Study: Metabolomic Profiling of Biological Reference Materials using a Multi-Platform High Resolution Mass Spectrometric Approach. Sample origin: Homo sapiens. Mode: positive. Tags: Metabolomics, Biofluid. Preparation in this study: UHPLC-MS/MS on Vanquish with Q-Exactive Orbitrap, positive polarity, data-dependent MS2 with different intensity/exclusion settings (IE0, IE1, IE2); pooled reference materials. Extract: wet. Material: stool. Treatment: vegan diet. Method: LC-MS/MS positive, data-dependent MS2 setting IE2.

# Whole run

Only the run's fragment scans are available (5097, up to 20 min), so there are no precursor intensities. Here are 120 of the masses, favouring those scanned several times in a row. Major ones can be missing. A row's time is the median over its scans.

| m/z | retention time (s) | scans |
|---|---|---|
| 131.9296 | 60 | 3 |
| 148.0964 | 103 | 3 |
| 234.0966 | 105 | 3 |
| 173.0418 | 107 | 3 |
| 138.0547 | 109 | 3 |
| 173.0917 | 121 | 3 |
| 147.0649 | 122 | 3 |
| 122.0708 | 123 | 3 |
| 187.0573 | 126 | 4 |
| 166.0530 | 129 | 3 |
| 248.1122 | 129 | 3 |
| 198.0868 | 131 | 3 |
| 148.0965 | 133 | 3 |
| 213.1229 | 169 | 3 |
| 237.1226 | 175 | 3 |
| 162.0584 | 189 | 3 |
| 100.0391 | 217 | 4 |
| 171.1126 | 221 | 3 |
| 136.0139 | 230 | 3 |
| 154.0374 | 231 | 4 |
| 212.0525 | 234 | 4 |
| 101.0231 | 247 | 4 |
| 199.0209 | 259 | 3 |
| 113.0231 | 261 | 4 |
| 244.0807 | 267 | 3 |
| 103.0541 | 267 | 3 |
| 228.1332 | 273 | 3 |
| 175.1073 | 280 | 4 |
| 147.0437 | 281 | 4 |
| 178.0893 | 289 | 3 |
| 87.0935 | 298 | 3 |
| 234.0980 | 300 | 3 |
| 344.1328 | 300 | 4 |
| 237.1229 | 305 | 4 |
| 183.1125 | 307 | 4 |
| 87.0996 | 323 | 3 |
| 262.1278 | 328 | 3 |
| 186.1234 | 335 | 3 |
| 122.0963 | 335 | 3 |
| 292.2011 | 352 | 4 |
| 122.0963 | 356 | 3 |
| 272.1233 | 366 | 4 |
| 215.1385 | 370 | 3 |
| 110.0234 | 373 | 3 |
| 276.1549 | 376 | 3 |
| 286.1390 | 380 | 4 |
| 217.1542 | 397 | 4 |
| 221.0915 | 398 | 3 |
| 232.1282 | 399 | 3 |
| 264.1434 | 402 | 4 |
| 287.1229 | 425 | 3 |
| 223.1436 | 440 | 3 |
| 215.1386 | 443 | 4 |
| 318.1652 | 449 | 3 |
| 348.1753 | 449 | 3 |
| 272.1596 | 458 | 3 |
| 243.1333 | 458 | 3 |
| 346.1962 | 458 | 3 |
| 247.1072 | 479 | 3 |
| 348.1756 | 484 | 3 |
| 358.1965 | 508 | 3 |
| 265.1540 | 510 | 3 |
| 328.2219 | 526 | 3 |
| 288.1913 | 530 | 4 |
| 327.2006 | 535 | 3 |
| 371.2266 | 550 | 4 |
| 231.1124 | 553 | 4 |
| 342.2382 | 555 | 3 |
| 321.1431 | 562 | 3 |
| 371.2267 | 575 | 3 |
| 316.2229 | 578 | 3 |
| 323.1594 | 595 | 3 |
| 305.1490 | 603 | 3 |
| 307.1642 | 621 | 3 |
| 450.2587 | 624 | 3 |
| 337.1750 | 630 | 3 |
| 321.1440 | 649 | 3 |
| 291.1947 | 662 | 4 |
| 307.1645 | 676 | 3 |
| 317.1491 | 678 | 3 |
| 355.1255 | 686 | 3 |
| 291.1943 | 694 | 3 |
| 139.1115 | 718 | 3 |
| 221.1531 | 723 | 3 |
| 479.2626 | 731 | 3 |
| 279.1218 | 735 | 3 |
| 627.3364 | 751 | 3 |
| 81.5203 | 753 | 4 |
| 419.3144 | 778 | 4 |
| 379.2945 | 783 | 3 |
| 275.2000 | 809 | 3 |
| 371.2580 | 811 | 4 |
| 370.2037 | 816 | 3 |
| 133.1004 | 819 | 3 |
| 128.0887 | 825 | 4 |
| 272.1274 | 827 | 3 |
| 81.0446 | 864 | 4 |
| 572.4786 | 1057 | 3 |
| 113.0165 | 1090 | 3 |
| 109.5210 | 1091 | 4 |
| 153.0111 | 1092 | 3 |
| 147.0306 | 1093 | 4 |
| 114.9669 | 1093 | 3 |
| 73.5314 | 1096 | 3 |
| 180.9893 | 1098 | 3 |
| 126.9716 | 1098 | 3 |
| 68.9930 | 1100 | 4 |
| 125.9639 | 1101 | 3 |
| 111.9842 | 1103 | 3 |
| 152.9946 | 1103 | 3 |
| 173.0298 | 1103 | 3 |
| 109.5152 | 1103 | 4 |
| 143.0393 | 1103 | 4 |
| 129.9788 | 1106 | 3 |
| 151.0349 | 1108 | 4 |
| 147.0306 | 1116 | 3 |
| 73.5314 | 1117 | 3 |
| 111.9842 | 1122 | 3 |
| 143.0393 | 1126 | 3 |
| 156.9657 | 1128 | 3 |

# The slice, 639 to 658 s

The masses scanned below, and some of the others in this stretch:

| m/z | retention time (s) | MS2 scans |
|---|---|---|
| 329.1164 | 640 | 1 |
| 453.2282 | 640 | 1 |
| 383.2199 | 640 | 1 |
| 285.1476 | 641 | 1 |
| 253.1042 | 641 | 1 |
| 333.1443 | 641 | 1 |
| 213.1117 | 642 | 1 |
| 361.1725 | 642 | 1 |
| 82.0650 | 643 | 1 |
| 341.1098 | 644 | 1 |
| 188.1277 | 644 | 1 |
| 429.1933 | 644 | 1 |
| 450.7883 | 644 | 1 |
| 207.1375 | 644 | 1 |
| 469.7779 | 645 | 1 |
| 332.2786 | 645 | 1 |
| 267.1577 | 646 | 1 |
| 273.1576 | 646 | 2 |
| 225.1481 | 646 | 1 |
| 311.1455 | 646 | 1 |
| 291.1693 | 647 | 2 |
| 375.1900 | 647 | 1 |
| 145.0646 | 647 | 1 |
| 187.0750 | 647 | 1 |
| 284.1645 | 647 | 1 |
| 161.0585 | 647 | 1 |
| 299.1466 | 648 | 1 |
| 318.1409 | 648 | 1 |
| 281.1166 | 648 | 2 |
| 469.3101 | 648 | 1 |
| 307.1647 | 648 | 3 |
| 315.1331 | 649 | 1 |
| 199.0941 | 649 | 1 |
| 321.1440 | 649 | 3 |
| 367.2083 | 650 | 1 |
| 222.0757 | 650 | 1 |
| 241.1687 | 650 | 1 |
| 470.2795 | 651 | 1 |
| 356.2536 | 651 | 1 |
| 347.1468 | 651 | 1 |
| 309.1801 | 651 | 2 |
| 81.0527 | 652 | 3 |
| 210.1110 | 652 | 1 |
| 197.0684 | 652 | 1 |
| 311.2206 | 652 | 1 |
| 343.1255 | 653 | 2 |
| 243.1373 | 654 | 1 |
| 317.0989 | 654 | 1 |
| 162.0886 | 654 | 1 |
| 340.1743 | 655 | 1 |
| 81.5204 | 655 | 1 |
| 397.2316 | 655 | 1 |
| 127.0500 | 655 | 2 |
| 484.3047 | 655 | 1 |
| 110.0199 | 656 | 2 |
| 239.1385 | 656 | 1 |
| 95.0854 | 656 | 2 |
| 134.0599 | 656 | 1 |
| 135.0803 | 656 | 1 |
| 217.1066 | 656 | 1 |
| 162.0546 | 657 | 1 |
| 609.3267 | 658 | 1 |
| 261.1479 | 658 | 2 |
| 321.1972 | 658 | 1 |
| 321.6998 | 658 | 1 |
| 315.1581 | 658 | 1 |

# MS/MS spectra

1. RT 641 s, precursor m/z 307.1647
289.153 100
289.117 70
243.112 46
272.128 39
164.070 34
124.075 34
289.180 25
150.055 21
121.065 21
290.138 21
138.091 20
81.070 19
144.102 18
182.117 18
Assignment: Tentative composition C16H23N2O4+. Confidence 0.84.
Assigned peaks: 81.070: C6H9+ | 121.065: C8H9O+ | 124.075: C7H10NO+ | 138.091: C8H12NO+ | 144.102: C7H14NO2+ | 150.055: C8H8NO2+ | 164.070: C9H10NO2+ | 182.117: C10H16NO2+ | 243.112: C14H15N2O2+ | 272.128: C16H18NO3+ | 289.153: C16H21N2O3+ | 290.138: C16H20NO4+

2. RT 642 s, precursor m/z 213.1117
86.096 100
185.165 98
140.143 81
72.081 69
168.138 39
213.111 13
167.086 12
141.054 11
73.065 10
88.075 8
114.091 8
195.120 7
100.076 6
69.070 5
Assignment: Fragments with one fitting formula: 141.054 C7H9O3+, 88.075 C4H10NO+, 73.065 C4H9O+, 72.081 C4H10N+, 69.070 C5H9+.

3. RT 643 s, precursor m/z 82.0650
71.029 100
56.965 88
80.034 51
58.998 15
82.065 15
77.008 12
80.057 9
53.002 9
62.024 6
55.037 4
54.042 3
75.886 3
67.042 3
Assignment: The ion is C5H8N+. This ion alone may not settle the call. Some main peaks are unassigned, so the spectrum may be mixed.

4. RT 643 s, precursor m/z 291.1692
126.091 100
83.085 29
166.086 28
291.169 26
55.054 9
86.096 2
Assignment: Tentative composition C16H23N2O3+. Confidence 0.68.
Assigned peaks: 55.054: C4H7+ | 83.085: C6H11+ | 126.091: C7H12NO+ | 166.086: C9H12NO2+ | 291.169: C16H23N2O3+ precursor

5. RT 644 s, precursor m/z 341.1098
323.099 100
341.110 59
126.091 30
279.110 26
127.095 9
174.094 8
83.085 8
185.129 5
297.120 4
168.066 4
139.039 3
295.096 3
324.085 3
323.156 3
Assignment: Precursor loses H2O to 323.099. Candidate ion formulas, none certain: C16H18N2NaO5+, score 0.77; C13H22KN2O6+, score 0.11; C12H22ClN2O7+, score 0.08. If right, neutral C16H18N2O5, [M+Na]+. Under C16H18N2NaO5+: assigned ions: 323.099 C16H16N2NaO4+, 297.120 C15H18N2NaO3+, 279.110 C15H16N2NaO2+, 168.066 C8H10NO3+, 126.091 C7H12NO+, 83.085 C6H11+.

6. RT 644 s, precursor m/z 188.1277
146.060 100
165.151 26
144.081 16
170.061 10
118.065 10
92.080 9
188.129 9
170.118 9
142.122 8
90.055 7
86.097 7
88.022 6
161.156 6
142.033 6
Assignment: Tentative composition C9H18NO3+. Some main peaks are unassigned, so the spectrum may be mixed.

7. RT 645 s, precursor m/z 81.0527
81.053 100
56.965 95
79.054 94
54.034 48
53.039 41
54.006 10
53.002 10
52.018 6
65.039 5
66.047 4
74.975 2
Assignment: Unassigned.

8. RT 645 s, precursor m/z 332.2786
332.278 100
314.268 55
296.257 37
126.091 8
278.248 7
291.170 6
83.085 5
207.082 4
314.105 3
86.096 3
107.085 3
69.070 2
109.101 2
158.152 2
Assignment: C18H38NO4+; most likely C18H37NO4 as [M+H]+. No structure assigned. Confidence 0.94.
Assigned peaks: 69.070: C5H9+ | 83.085: C6H11+ | 86.096: C5H12N+ | 107.085: C8H11+ | 109.101: C8H13+ | 126.091: C7H12NO+ | 278.248: C18H32NO+ | 296.257: C18H34NO2+ | 314.268: C18H36NO3+ | 332.278: C18H38NO4+ precursor

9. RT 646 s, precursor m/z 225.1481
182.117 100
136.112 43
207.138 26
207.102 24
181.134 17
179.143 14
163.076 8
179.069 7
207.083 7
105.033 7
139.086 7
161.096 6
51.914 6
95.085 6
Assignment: C13H21O3+; most likely C13H20O3 as [M+H]+. No structure assigned.

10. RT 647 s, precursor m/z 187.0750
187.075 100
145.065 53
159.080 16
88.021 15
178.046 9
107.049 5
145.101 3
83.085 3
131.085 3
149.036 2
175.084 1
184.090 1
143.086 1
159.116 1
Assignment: The ion is C12H11O2+. Confidence 0.99.
Assigned peaks: 107.049: C7H7O+ | 131.085: C10H11+ | 145.065: C10H9O+ | 159.080: C11H11O+ | 187.075: C12H11O2+ precursor

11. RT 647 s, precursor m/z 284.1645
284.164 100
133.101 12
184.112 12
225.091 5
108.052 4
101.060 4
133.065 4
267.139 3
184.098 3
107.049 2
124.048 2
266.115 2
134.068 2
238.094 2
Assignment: Precursor loses NH3 to 267.139, C3H9N to 225.091. Candidate ion formulas, none certain: C18H22NO2+, score 0.80. Under C18H22NO2+: assigned ions: 267.139 C18H19O2+, 225.091 C15H13O2+, 184.112 C13H14N+, 133.101 C10H13+, 133.065 C9H9O+, 107.049 C7H7O+, 101.060 C5H9O2+.

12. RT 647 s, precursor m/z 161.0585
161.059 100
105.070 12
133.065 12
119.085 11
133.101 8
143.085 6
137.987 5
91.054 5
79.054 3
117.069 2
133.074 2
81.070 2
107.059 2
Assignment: The ion is C10H9O2+.

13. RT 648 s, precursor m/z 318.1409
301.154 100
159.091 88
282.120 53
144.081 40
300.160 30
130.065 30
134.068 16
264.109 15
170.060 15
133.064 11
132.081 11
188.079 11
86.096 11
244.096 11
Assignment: Precursor loses 2 H2O to 282.120, 3 H2O to 264.109. Fragments with one fitting formula: 159.091 C10H11N2+, 144.081 C10H10N+, 132.081 C9H10N+, 130.065 C9H8N+, 86.096 C5H12N+.

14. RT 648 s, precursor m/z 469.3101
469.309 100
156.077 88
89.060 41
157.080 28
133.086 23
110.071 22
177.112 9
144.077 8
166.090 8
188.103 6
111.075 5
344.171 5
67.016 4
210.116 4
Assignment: Fragments with one fitting formula: 156.077 C6H10N3O2+, 144.077 C5H10N3O2+, 133.086 C6H13O3+, 110.071 C5H8N3+, 89.060 C4H9O2+.

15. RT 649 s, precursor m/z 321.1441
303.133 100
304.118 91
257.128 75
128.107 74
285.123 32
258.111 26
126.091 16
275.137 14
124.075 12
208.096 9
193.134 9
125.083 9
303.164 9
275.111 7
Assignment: The ion is C16H21N2O5+. A better scan would help confirm this. Confidence 0.94.
Assigned peaks: 124.075: C7H10NO+ | 126.091: C7H12NO+ | 128.107: C7H14NO+ | 208.096: C11H14NO3+ | 257.128: C15H17N2O2+ | 285.123: C16H17N2O3+ | 303.133: C16H19N2O4+ | 304.118: C16H18NO5+

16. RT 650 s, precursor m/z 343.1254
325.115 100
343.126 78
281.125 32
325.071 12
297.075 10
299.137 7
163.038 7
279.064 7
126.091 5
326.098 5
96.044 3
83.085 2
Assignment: Tentative composition C16H20N2NaO5+. This ion alone may not settle the call. Confidence 0.61.
Assigned peaks: 126.091: C7H12NO+ | 163.038: C9H7O3+ | 281.125: C15H18N2NaO2+ | 299.137: C15H20N2NaO3+ | 325.115: C16H18N2NaO4+ | 343.126: C16H20N2NaO5+ precursor

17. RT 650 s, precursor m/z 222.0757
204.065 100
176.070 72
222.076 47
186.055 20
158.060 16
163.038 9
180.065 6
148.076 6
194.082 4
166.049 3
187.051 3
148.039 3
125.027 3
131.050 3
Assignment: C11H12NO4+; most likely C11H11NO4 as [M+H]+. No structure assigned. Confidence 0.83.
Assigned peaks: 148.076: C9H10NO+ | 158.060: C10H8NO+ | 163.038: C9H7O3+ | 176.070: C10H10NO2+ | 180.065: C9H10NO3+ | 186.055: C11H8NO2+ | 204.065: C11H10NO3+ | 222.076: C11H12NO4+ precursor

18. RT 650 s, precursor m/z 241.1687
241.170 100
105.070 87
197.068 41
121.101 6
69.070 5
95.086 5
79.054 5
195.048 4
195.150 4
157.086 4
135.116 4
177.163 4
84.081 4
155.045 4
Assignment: Fragments with one fitting formula: 121.101 C9H13+, 105.070 C8H9+, 95.086 C7H11+, 79.054 C6H7+, 69.070 C5H9+.

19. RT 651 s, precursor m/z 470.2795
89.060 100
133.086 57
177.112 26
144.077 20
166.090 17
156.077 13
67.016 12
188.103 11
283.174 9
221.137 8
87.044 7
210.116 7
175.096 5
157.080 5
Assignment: Fragments with one fitting formula: 144.077 C5H10N3O2+, 133.086 C6H13O3+, 89.060 C4H9O2+, 87.044 C4H7O2+.

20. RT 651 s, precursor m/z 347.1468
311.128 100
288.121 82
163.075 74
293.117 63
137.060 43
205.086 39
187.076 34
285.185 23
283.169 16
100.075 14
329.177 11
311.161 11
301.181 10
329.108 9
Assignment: C19H23O6+; most likely C19H22O6 as [M+H]+. No structure assigned. Confidence 0.90.
Assigned peaks: 137.060: C8H9O2+ | 163.075: C10H11O2+ | 187.076: C12H11O2+ | 205.086: C12H13O3+ | 293.117: C19H17O3+ | 311.128: C19H19O4+

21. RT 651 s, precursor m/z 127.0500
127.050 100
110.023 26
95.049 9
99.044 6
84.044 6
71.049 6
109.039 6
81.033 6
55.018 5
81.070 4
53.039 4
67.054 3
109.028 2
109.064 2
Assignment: Likely Thymine, Cc1cnc(O)nc1O (C5H6N2O2, [M+H]+). Confidence 0.85.
Assigned peaks: 53.039: C4H5+ | 55.018: C3H3O+ | 71.049: C4H7O+ | 84.044: C4H6NO+ | 109.039: C5H5N2O+ | 110.023: C5H4NO2+ | 127.050: C5H7N2O2+ precursor
Possible structures for C5H6N2O2 [M+H]+ (probability): Thymine, Cc1cnc(O)nc1O: 0.85 | something else: 0.15

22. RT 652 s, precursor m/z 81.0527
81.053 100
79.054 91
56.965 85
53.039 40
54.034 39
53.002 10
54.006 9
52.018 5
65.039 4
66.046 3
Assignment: No annotation.

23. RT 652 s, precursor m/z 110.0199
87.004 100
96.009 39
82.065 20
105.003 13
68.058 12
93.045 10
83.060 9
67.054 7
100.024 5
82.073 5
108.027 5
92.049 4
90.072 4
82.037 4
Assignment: Likely inorganic or metal-containing ion. A better scan would help confirm this. Confidence 0.90.

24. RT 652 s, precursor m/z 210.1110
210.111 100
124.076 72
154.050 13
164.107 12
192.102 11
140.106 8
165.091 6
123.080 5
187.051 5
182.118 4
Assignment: C11H16NO3+; most likely C11H15NO3 as [M+H]+. No structure assigned. Confidence 0.76.
Assigned peaks: 123.080: C8H11O+ | 124.076: C7H10NO+ | 140.106: C8H14NO+ | 154.050: C7H8NO3+ | 164.107: C10H14NO+ | 165.091: C10H13O2+ | 192.102: C11H14NO2+ | 210.111: C11H16NO3+ precursor

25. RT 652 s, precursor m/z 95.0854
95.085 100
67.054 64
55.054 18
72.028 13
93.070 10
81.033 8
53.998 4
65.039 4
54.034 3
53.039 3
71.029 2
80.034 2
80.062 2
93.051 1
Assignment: Tentative composition C7H11+. Confidence 0.90.
Assigned peaks: 55.054: C4H7+ | 65.039: C5H5+ | 67.054: C5H7+ | 95.085: C7H11+ precursor

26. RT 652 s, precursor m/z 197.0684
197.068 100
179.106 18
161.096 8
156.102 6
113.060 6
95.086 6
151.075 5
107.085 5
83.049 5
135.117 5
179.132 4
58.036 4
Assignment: Unknown.

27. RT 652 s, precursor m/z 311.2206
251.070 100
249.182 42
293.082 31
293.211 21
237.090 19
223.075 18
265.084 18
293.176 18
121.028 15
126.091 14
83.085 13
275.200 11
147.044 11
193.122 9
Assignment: Tentative composition C18H31O4+. This ion alone may not settle the call.

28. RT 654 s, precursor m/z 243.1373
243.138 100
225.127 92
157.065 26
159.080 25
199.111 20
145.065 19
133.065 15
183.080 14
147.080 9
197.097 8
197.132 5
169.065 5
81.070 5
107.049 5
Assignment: The ion is C16H19O2+. Confidence 1.00.
Assigned peaks: 81.070: C6H9+ | 107.049: C7H7O+ | 133.065: C9H9O+ | 145.065: C10H9O+ | 147.080: C10H11O+ | 157.065: C11H9O+ | 159.080: C11H11O+ | 169.065: C12H9O+ | 183.080: C13H11O+ | 197.097: C14H13O+ | 197.132: C15H17+ | 199.111: C14H15O+ | 225.127: C16H17O+ | 243.138: C16H19O2+ precursor

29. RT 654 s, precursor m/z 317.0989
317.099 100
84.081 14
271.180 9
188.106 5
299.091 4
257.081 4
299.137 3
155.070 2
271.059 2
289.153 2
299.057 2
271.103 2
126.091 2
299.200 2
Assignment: Fragments with one fitting formula: 155.070 C8H11O3+, 126.091 C7H12NO+, 84.081 C5H10N+.

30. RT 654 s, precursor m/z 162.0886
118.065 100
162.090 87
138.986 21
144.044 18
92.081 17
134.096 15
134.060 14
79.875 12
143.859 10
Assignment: The ion is C8H13NNaO+. This ion alone may not settle the call.

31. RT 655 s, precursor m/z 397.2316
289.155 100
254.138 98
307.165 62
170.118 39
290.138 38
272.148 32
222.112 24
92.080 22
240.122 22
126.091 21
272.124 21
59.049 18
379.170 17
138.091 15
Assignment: Fragments with one fitting formula: 170.118 C9H16NO2+, 138.091 C8H12NO+, 126.091 C7H12NO+, 59.049 C3H7O+.

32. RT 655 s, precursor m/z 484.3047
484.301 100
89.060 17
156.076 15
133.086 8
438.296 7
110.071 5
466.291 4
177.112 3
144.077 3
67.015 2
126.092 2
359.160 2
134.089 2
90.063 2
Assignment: Fragments with one fitting formula: 156.076 C6H10N3O2+, 144.077 C5H10N3O2+, 133.086 C6H13O3+, 126.092 C7H12NO+, 110.071 C5H8N3+, 89.060 C4H9O2+.

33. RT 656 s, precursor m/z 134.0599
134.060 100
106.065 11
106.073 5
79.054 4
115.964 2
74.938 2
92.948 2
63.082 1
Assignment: [M+H]+ of C8H7NO; best candidate, uncertain: 2-Oxindole, O=C1Cc2ccccc2N1. Confidence 0.61.
Assigned peaks: 79.054: C6H7+ | 106.065: C7H8N+ | 134.060: C8H8NO+ precursor
Possible structures (probability): 2-Oxindole, O=C1Cc2ccccc2N1 as [M+H]+: 0.61 | 10-oxa-3-azabicyclo[5.3.0]deca-1(7),2,4,5-tetraene, C1=CN=CC2=C(C=1)CCO2 as [M+H]+: 0.06 | 2-Amino-3-methylbenzoic acid, Cc1cccc(C(=O)O)c1N as [M+H-H2O]+: 0.05 | something else: 0.28

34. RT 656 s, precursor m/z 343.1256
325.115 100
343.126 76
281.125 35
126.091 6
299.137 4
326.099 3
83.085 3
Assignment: Tentative composition C16H20N2NaO5+. This ion alone may not settle the call. Confidence 0.69.
Assigned peaks: 126.091: C7H12NO+ | 281.125: C15H18N2NaO2+ | 299.137: C15H20N2NaO3+ | 325.115: C16H18N2NaO4+ | 343.126: C16H20N2NaO5+ precursor

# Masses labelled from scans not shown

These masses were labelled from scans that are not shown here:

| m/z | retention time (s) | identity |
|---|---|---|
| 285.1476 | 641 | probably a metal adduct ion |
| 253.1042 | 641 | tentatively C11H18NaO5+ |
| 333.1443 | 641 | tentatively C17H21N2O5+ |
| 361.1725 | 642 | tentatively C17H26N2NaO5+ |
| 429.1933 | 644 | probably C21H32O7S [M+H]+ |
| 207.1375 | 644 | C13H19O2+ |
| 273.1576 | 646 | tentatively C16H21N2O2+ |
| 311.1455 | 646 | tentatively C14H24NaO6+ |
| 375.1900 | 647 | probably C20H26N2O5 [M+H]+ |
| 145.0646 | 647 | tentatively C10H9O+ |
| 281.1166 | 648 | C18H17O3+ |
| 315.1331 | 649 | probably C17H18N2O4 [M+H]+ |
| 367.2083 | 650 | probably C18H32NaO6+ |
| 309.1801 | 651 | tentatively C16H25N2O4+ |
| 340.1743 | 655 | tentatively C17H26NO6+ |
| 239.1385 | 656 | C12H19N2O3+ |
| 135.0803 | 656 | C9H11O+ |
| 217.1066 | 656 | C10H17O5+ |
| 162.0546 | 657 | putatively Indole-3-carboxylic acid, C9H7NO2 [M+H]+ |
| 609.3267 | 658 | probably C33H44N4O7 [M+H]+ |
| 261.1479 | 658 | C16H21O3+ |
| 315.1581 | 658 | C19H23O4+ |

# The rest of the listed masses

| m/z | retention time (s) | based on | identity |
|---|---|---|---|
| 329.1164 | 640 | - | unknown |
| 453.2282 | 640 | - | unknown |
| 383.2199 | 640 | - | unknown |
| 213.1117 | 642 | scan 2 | unknown |
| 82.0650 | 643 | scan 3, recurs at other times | probably C5H8N+ (the spectrum may be mixed) (perhaps background, or a peak's tail) |
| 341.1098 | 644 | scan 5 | unknown |
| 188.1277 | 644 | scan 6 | tentatively C9H18NO3+ (the spectrum may be mixed) |
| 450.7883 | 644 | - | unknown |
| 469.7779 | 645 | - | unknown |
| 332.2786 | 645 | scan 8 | probably C18H37NO4 [M+H]+ |
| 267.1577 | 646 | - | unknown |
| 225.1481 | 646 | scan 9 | probably C13H20O3 [M+H]+ |
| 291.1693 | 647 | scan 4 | tentatively C16H23N2O3+ |
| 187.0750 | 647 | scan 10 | C12H11O2+ |
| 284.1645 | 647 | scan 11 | unknown |
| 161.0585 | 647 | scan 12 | probably C10H9O2+ |
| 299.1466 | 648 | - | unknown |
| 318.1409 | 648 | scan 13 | unknown |
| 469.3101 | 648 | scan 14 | unknown |
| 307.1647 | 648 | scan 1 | tentatively C16H23N2O4+ |
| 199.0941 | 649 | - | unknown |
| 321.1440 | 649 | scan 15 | probably C16H21N2O5+ |
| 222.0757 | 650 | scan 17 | probably C11H11NO4 [M+H]+ |
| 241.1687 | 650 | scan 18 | unknown |
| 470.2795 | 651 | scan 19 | unknown |
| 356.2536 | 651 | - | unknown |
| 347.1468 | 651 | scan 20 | probably C19H22O6 [M+H]+ |
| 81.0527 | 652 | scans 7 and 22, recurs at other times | unknown (perhaps background, or a peak's tail) |
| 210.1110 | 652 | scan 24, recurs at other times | probably C11H15NO3 [M+H]+ (perhaps background, or a peak's tail) |
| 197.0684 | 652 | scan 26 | unknown |
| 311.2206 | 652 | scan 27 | tentatively C18H31O4+ |
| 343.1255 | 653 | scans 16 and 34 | tentatively C16H20N2NaO5+ |
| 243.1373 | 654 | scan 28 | C16H19O2+ |
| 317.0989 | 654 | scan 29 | unknown |
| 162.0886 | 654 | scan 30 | probably C8H13NNaO+ |
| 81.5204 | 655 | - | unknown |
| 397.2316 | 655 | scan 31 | unknown |
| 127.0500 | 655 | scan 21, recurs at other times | likely Thymine, C5H6N2O2 [M+H]+ (perhaps background, or a peak's tail) |
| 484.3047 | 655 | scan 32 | unknown |
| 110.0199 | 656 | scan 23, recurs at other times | probably an inorganic or metal-containing ion (perhaps background, or a peak's tail) |
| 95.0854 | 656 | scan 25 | tentatively C7H11+ |
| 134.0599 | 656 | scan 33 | tentatively 2-Oxindole, C8H7NO [M+H]+ |
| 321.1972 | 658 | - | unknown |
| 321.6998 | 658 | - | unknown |